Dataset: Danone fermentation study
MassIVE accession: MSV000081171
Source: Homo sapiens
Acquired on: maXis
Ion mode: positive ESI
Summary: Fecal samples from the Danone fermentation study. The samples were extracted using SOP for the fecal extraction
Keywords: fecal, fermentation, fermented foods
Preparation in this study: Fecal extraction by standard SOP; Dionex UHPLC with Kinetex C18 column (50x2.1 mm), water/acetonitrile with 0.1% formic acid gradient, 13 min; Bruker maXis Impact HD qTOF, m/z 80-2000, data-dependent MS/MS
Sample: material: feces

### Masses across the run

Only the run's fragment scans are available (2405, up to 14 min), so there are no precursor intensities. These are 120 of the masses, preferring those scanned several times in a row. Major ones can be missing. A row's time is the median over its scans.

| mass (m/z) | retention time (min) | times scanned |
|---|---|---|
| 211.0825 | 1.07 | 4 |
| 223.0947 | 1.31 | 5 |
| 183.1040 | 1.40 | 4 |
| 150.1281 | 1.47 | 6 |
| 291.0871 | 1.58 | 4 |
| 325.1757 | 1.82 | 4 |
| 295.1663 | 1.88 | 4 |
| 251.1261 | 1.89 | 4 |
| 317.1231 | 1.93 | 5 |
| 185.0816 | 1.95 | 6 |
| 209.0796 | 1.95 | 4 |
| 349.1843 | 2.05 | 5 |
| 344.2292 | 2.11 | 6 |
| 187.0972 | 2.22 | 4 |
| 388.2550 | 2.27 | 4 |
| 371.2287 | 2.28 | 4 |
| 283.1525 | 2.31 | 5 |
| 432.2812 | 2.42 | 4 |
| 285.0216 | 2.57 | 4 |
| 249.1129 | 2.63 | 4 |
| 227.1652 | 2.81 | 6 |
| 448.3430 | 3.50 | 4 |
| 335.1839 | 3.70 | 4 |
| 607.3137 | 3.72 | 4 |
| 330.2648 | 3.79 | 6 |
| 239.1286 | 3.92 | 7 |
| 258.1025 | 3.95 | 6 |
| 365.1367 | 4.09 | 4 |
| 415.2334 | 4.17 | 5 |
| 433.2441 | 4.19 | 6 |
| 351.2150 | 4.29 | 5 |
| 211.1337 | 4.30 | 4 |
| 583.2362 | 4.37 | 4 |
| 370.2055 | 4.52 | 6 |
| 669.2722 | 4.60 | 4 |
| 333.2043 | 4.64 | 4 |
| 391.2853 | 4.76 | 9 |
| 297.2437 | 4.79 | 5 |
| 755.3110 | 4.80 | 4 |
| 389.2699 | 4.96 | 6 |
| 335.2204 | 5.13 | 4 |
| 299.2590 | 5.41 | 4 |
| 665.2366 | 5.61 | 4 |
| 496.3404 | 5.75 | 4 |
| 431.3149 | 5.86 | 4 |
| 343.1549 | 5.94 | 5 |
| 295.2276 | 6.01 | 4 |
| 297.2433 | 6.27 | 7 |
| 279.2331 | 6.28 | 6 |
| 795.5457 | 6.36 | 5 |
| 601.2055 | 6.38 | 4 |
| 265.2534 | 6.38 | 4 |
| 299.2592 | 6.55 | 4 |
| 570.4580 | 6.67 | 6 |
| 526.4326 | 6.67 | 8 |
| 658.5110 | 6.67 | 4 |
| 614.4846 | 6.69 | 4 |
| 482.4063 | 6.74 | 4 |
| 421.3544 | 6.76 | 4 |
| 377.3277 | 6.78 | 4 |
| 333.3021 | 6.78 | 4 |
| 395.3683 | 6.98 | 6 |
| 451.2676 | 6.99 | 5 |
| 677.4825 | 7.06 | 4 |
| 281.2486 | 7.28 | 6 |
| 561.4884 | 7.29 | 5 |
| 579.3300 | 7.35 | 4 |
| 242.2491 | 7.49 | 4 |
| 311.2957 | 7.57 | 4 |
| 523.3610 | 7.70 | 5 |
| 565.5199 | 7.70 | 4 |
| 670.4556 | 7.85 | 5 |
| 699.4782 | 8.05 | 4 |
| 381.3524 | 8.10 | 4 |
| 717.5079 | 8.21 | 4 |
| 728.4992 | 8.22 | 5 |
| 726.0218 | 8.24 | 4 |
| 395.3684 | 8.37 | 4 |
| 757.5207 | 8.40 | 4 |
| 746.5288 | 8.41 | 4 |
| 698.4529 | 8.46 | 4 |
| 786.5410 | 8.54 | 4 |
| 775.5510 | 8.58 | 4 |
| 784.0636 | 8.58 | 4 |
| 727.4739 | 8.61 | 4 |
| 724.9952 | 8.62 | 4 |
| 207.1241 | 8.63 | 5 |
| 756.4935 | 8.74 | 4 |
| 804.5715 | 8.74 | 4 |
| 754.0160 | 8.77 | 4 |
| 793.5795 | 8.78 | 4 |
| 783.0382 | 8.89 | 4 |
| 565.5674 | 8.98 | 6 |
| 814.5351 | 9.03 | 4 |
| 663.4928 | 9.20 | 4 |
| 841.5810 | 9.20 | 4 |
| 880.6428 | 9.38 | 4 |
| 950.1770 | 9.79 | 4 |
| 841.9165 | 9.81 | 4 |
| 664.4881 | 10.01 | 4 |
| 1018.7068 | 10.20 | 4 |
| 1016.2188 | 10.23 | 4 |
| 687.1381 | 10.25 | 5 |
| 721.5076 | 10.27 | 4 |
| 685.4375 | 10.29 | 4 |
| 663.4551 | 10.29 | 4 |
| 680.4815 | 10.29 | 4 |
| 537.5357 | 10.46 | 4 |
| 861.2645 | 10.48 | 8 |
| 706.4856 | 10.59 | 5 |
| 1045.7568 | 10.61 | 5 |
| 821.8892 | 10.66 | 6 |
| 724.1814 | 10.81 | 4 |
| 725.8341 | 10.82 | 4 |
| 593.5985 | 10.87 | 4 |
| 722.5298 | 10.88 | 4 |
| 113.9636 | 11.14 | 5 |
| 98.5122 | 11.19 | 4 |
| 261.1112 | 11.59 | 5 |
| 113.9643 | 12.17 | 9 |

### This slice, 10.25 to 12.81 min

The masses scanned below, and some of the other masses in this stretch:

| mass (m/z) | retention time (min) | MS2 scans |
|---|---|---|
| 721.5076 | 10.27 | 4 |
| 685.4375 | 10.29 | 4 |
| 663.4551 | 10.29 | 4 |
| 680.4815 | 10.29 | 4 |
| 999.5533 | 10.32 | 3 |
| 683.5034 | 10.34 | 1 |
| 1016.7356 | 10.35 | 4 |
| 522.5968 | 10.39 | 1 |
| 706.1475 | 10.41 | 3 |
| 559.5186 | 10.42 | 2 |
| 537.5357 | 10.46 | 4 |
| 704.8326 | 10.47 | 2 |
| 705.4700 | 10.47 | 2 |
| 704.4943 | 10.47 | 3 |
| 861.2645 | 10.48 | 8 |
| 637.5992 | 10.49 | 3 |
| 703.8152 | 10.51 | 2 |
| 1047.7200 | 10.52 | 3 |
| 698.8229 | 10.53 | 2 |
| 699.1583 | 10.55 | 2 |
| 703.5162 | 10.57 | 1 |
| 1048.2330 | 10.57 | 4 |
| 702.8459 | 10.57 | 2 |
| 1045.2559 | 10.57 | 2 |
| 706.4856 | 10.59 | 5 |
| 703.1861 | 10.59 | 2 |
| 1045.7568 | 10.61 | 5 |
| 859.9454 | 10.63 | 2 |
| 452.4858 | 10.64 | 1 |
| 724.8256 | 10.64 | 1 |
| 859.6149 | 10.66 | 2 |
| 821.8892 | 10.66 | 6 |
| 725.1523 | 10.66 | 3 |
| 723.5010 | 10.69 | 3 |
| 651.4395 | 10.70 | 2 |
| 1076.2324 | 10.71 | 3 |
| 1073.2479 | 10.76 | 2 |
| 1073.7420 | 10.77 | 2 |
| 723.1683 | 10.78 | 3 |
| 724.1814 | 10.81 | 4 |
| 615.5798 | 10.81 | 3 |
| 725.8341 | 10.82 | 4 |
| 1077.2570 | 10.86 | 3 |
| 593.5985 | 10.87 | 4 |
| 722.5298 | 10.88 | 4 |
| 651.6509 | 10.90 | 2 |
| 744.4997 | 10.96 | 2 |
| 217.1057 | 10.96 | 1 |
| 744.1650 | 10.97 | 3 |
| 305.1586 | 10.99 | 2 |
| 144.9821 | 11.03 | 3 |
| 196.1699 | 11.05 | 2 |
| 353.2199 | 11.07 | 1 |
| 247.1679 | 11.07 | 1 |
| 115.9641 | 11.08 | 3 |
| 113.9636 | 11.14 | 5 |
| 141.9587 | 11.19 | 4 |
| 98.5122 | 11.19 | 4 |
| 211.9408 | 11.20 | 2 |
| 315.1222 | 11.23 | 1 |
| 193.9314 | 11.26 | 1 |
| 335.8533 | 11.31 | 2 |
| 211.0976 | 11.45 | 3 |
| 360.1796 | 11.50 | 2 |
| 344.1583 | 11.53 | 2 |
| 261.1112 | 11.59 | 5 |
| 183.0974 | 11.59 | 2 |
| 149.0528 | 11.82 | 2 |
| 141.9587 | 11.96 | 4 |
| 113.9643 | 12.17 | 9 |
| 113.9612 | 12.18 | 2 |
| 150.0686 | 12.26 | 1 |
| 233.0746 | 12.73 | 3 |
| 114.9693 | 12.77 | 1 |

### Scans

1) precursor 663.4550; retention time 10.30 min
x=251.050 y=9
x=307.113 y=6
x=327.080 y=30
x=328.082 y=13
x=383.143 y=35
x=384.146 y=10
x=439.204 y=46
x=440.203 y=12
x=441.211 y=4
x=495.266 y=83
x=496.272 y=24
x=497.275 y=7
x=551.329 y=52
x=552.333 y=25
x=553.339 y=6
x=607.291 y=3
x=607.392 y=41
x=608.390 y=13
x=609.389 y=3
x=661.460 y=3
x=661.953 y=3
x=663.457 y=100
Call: Putatively Tris(2,4-di-tert-butylphenyl)phosphate (C42H63O4P, [M+H]+): CC(C)(C)c1ccc(OP(=O)(Oc2ccc(C(C)(C)C)cc2C(C)(C)C)Oc2ccc(C(C)(C)C)cc2C(C)(C)C)c(C(C)(C)C)c1. Class: Organic acids and derivatives > Organic phosphoric acids and derivatives.
Peak assignments: m/z 383.143 C22H24O4P+; m/z 439.204 C26H32O4P+; m/z 495.266 C30H40O4P+; m/z 551.329 C34H48O4P+; m/z 607.392 C38H56O4P+ (loss of C4H8); m/z 663.457 C42H64O4P+ (precursor)

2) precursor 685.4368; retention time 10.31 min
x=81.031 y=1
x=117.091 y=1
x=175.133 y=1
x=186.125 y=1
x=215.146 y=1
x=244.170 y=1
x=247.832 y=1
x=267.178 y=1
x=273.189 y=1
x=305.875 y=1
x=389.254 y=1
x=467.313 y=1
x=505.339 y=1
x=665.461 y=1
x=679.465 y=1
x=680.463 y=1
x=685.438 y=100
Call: Appears at about the same time as scan 1, and the two masses fit one molecule, C42H63O4P, as [M+H]+ there and [M+Na]+ here. So this ion is probably C42H63NaO4P+.

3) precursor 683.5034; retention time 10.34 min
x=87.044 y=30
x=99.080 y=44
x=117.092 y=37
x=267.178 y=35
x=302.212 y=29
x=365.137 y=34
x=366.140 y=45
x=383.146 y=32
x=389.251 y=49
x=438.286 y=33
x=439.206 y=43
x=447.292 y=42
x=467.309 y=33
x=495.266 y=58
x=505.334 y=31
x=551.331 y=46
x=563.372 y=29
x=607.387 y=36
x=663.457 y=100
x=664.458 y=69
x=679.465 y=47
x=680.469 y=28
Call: By mass alone: 117.092 C6H13O2+, 87.044 C4H7O2+.

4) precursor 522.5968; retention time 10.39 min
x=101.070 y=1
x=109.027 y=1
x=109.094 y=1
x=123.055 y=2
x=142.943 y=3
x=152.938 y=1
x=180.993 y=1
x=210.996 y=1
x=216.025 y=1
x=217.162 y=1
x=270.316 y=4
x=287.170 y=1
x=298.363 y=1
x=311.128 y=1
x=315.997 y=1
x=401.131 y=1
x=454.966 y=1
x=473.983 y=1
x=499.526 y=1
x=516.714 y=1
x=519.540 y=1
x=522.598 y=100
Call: Best ion formula, uncertain: C36H76N+.

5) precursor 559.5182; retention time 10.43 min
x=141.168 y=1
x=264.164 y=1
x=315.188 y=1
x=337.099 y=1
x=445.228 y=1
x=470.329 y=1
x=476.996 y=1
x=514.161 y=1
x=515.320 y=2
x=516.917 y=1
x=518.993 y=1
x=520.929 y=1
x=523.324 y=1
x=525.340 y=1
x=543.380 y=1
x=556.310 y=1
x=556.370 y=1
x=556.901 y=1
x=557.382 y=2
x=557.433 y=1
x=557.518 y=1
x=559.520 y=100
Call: Ion formula C34H68N2NaO2+; adduct and structure open. This ion alone may not settle the call.

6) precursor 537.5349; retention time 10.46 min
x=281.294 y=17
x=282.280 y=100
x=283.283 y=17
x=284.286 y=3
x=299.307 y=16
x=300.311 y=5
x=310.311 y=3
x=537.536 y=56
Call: [M+H]+ of C34H68N2O2; a weak lead is N-[2-(hexadecanoylamino)ethyl]hexadecanamide, CCCCCCCCCCCCCCCC(=O)NCCNC(=O)CCCCCCCCCCCCCCC or something close to it. (p = 0.68). Likely class: Fatty Acyls.
Peak assignments: m/z 281.294 C18H37N2+; m/z 282.280 C18H36NO+; m/z 299.307 C18H39N2O+; m/z 537.536 C34H69N2O2+ (precursor)

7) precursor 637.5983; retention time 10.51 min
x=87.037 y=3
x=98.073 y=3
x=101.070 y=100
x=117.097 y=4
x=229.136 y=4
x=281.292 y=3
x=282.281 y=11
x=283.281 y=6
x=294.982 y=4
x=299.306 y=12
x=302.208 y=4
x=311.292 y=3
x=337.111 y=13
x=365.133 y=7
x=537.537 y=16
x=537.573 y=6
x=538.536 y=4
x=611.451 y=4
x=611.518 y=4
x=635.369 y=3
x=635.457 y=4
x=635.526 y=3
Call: Likely inorganic or metal-containing ion. A better scan would help confirm this. (p = 0.68)

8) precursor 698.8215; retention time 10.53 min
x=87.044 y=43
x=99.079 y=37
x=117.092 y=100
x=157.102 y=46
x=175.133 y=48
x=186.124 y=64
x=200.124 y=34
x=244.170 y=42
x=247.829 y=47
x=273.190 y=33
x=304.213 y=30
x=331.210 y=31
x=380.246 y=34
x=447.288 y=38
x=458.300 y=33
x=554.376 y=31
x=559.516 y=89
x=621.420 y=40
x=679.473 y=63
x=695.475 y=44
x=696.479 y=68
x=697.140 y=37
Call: By mass alone: 157.102 C12H13+, 117.092 C6H13O2+, 87.044 C4H7O2+.

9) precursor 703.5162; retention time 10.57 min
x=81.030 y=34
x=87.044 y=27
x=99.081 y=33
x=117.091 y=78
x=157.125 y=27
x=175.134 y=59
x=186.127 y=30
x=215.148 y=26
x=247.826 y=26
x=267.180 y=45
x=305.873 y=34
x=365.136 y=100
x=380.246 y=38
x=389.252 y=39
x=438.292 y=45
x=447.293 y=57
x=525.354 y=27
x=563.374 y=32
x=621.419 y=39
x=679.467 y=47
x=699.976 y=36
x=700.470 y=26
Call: By mass alone: 99.081 C6H11O+, 87.044 C4H7O2+.

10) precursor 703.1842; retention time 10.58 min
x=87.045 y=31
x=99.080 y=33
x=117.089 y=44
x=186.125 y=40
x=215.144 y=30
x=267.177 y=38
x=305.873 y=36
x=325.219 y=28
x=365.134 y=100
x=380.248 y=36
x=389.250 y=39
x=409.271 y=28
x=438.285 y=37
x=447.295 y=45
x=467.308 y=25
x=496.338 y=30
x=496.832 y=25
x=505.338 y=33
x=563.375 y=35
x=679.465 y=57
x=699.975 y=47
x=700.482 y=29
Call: By mass alone: 87.045 C4H7O2+.

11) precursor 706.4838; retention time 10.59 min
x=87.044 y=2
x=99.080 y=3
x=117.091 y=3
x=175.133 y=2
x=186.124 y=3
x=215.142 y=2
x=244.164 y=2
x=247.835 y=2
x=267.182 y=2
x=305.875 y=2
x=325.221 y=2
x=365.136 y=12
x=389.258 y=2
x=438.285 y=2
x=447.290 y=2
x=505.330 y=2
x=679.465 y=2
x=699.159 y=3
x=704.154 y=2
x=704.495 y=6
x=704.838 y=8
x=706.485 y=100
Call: By mass alone: 87.044 C4H7O2+.

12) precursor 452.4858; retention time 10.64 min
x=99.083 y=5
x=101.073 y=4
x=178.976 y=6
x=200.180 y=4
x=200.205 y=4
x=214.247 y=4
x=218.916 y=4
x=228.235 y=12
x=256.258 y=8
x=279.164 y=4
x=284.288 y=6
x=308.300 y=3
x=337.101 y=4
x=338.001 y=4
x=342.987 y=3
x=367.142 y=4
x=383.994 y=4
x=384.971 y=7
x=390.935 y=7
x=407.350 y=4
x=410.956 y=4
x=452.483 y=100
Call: Best ion formula, uncertain: C30H62NO+. A better scan would help confirm this.

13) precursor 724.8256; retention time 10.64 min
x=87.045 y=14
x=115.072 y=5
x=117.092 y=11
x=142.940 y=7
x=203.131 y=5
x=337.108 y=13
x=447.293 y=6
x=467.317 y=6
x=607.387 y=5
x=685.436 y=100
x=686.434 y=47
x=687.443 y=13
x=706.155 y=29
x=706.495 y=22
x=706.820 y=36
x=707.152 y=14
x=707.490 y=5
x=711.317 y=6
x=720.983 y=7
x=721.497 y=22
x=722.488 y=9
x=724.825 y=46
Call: By mass alone: 117.092 C6H13O2+, 87.045 C4H7O2+.

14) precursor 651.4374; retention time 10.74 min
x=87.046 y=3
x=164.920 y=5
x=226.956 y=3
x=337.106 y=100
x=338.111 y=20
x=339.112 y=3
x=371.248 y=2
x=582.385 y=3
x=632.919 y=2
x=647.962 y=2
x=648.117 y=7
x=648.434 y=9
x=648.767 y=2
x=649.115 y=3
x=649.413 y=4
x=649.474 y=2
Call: Best ion formula, uncertain: C37H60N2NaO6+. This ion alone may not settle the call. (p = 0.58).
Peak assignments: m/z 337.106 C18H18NaO5+

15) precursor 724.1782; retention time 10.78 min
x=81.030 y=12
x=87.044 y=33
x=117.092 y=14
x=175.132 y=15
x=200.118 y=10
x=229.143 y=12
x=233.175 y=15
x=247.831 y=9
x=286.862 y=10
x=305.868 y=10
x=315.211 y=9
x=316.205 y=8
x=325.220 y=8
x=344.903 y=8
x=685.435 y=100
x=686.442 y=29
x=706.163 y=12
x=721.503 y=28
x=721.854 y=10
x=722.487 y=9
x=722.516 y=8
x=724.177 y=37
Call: By mass alone: 117.092 C6H13O2+, 87.044 C4H7O2+.

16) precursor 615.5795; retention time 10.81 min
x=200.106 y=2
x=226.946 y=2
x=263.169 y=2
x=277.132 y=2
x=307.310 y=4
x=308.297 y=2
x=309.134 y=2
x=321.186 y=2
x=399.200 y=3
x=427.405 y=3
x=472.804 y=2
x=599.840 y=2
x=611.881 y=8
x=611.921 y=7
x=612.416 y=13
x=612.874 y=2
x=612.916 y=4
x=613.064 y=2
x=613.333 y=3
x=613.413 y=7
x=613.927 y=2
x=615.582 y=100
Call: Best ion formula, uncertain: C38H76N2NaO2+. This ion alone may not settle the call.

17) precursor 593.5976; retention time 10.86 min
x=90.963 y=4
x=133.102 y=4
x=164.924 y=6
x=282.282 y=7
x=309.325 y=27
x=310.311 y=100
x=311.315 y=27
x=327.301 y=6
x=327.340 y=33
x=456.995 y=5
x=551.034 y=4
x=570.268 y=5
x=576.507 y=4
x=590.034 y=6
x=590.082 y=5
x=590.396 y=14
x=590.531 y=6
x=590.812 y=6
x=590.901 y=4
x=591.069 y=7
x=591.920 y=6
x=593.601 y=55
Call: [M+H]+ of C38H76N2O2; a weak lead is CCCCCCCCCCCCCCCCCC(=O)NCCNC(=O)CCCCCCCCCCCCCCCCC or something close to it. (p = 0.68). Likely class: Fatty Acyls.
Peak assignments: m/z 133.102 C10H13+; m/z 282.282 C18H36NO+; m/z 310.311 C20H40NO+; m/z 327.301 C19H39N2O2+; m/z 327.340 C20H43N2O+; m/z 593.601 C38H77N2O2+ (precursor)

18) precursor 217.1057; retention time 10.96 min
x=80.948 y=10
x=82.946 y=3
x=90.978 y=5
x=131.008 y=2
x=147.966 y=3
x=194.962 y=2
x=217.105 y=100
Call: Likely inorganic or metal-containing ion. (p = 0.80)

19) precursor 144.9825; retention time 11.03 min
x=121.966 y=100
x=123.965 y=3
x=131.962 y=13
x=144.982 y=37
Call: Likely inorganic or metal-containing ion. (p = 0.80)

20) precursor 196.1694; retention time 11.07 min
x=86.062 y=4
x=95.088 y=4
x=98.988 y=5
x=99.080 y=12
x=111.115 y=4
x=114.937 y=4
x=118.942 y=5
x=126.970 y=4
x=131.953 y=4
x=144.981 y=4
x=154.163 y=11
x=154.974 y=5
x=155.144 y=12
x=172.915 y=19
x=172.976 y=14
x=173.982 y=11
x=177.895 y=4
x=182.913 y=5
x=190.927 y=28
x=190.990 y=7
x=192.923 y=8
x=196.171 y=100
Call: Best ion formula, uncertain: C12H22NO+.

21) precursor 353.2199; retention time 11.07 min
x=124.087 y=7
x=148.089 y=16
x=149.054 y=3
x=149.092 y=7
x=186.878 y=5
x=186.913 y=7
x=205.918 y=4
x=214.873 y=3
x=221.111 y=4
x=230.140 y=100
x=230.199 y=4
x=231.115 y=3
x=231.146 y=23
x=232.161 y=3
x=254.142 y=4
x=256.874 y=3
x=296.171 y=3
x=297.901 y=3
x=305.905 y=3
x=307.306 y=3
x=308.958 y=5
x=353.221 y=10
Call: Candidate ion formulas, none certain: C17H29N4O4+, score 0.53. If right, neutral C17H28N4O4, [M+H]+. If C17H29N4O4+: peaks explained: 230.140 C11H20NO4+, 124.087 C6H10N3+.

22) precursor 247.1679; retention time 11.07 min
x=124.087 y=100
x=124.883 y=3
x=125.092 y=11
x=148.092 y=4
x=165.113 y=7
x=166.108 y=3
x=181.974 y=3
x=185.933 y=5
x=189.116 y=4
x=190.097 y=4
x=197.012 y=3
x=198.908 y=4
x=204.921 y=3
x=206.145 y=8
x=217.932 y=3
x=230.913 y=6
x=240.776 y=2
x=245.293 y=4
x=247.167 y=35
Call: Ion formula C12H19N6+; adduct and structure open. A better scan would help confirm this. (p = 0.97).
Peak assignments: m/z 124.087 C6H10N3+; m/z 165.113 C8H13N4+ (loss of C4H6N2); m/z 247.167 C12H19N6+ (precursor)

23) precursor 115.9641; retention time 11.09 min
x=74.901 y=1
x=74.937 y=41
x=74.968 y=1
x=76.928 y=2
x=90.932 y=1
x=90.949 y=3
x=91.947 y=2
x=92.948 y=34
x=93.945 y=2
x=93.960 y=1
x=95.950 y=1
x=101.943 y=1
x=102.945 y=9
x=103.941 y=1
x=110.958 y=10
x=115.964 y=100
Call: Likely inorganic or metal-containing ion. (p = 0.80)

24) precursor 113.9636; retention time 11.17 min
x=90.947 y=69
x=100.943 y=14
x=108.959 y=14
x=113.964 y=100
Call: Likely inorganic or metal-containing ion. (p = 0.80)

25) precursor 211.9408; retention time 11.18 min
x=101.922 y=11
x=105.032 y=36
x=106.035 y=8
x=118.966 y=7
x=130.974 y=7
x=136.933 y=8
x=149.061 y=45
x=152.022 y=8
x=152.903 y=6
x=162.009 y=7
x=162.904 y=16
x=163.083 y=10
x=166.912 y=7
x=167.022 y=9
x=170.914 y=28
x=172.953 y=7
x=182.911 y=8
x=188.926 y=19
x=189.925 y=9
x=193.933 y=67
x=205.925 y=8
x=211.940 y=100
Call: Likely inorganic or metal-containing ion. (p = 0.65)

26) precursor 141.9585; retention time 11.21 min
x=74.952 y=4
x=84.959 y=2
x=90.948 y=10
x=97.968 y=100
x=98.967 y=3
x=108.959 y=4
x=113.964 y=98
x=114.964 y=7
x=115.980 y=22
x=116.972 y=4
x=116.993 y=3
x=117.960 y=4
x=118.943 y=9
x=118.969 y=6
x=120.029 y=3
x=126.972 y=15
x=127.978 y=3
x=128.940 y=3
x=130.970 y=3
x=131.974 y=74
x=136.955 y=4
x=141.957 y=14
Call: Likely inorganic or metal-containing ion. (p = 0.80)

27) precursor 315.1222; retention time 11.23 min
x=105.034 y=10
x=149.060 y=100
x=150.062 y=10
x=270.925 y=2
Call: [M+H]+ of C18H18O5; probably Diethylene glycol dibenzoate, O=C(OCCOCCOC(=O)c1ccccc1)c1ccccc1 or a near isomer. (p = 0.89).
Ranked candidates for C18H18O5 [M+H]+: Diethylene glycol dibenzoate, O=C(OCCOCCOC(=O)c1ccccc1)c1ccccc1, p=0.42; not listed, p=0.58
Peak assignments: m/z 105.034 C7H5O+; m/z 149.060 C9H9O2+

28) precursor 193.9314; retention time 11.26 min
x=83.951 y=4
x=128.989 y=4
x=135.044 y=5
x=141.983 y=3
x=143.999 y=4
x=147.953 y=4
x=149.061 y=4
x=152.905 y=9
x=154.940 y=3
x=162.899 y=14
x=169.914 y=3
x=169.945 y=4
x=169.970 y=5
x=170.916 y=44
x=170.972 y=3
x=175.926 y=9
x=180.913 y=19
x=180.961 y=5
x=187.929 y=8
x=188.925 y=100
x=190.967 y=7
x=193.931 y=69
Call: Likely inorganic or metal-containing ion. (p = 0.80)

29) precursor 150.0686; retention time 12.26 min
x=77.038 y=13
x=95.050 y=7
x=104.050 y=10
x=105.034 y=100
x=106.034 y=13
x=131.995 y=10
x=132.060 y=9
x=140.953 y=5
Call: By mass alone: 95.050 C6H7O+.

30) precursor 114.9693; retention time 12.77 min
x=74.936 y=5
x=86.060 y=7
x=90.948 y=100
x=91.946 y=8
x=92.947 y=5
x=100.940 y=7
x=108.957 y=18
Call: Likely inorganic or metal-containing ion. (p = 0.80)

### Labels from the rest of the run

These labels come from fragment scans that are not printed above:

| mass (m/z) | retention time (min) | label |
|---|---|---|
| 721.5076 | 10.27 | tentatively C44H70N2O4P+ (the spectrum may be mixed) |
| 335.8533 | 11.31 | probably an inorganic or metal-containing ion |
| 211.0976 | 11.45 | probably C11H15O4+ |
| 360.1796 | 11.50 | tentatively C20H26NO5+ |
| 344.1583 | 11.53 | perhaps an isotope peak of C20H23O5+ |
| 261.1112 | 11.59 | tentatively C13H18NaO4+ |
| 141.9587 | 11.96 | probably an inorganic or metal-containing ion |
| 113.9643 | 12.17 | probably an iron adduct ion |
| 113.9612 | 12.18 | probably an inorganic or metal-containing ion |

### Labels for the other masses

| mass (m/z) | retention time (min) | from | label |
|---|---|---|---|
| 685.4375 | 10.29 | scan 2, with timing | probably [M+Na]+ of the molecule that gives 663.4551 (putatively Tris(2,4-di-tert-butylphenyl)phosphate), usually a lab contaminant |
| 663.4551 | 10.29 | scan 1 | putatively Tris(2,4-di-tert-butylphenyl)phosphate, C42H63O4P [M+H]+, usually a lab contaminant |
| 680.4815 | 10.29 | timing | probably [M+NH4]+ of the molecule that gives 663.4551 (putatively Tris(2,4-di-tert-butylphenyl)phosphate), usually a lab contaminant |
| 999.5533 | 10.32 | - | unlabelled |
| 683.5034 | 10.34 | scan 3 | unlabelled |
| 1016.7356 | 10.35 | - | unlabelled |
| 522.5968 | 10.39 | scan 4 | tentatively C36H76N+ |
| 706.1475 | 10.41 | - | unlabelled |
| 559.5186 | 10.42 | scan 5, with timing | probably [M+Na]+ of the molecule that gives 537.5357 (tentatively N-[2-(hexadecanoylamino)ethyl]hexadecanamide or an isomer), usually a lab contaminant |
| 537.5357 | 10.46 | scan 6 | tentatively N-[2-(hexadecanoylamino)ethyl]hexadecanamide or an isomer, C34H68N2O2 [M+H]+, usually a lab contaminant |
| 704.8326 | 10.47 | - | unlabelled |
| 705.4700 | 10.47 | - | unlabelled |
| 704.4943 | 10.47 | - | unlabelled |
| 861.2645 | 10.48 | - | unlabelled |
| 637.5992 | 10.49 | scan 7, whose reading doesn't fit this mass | unlabelled |
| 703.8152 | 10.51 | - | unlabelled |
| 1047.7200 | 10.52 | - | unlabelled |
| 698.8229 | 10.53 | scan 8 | unlabelled |
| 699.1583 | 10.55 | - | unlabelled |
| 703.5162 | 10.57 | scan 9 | unlabelled |
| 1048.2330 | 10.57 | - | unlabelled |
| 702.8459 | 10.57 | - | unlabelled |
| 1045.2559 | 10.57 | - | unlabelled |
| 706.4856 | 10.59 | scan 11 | unlabelled |
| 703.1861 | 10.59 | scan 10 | unlabelled |
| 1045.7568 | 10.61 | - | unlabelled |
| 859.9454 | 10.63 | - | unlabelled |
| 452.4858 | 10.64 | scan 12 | tentatively C30H62NO+ |
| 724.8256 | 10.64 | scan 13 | unlabelled |
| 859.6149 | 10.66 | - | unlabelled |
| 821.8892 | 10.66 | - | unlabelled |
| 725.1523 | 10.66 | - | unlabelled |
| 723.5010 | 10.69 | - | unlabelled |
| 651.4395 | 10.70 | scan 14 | tentatively C37H60N2NaO6+ |
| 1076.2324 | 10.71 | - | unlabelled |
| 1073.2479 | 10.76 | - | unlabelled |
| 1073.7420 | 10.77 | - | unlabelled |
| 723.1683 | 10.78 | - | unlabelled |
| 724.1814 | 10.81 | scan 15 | unlabelled |
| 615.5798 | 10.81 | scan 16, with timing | probably [M+Na]+ of the molecule that gives 593.5985 (C38H76N2O2), usually a lab contaminant |
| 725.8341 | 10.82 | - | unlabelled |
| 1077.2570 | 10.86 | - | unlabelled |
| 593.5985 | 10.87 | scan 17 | tentatively CCCCCCCCCCCCCCCCCC(=O)NCCNC(=O)CCCCCCCCCCCCCCCCC or an isomer, C38H76N2O2 [M+H]+, usually a lab contaminant |
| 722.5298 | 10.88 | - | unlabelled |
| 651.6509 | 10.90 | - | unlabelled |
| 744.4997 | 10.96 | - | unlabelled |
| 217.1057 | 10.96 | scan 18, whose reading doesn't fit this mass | unlabelled |
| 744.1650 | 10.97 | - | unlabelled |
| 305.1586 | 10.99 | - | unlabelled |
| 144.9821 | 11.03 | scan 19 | probably an inorganic or metal-containing ion |
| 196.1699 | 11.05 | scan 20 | tentatively C12H22NO+ |
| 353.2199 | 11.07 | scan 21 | unlabelled |
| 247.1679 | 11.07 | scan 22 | probably C12H19N6+ |
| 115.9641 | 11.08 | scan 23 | probably an inorganic or metal-containing ion |
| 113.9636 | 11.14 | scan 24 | probably an inorganic or metal-containing ion |
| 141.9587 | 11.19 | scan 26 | probably an inorganic or metal-containing ion |
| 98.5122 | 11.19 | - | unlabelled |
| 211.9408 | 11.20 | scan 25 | probably an inorganic or metal-containing ion |
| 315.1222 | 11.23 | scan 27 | likely Diethylene glycol dibenzoate or an isomer, C18H18O5 [M+H]+, usually a lab contaminant |
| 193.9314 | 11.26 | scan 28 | probably an inorganic or metal-containing ion |
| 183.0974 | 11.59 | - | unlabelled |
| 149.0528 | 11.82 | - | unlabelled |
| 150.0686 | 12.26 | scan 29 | unlabelled |
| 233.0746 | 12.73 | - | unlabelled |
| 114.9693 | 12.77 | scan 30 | probably an inorganic or metal-containing ion |

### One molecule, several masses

- At 10.29 min, 3 masses probably come from one molecule, putatively Tris(2,4-di-tert-butylphenyl)phosphate (C42H63O4P), usually a lab contaminant: 663.4551 [M+H]+, 685.4375 [M+Na]+ and 680.4815 [M+NH4]+.
- At 10.46 min, 2 masses probably come from one molecule, tentatively N-[2-(hexadecanoylamino)ethyl]hexadecanamide or an isomer (C34H68N2O2), usually a lab contaminant: 537.5357 [M+H]+ and 559.5186 [M+Na]+.
- At 10.87 min, 2 masses probably come from one molecule, tentatively CCCCCCCCCCCCCCCCCC(=O)NCCNC(=O)CCCCCCCCCCCCCCCCC or an isomer (C38H76N2O2), usually a lab contaminant: 593.5985 [M+H]+ and 615.5798 [M+Na]+.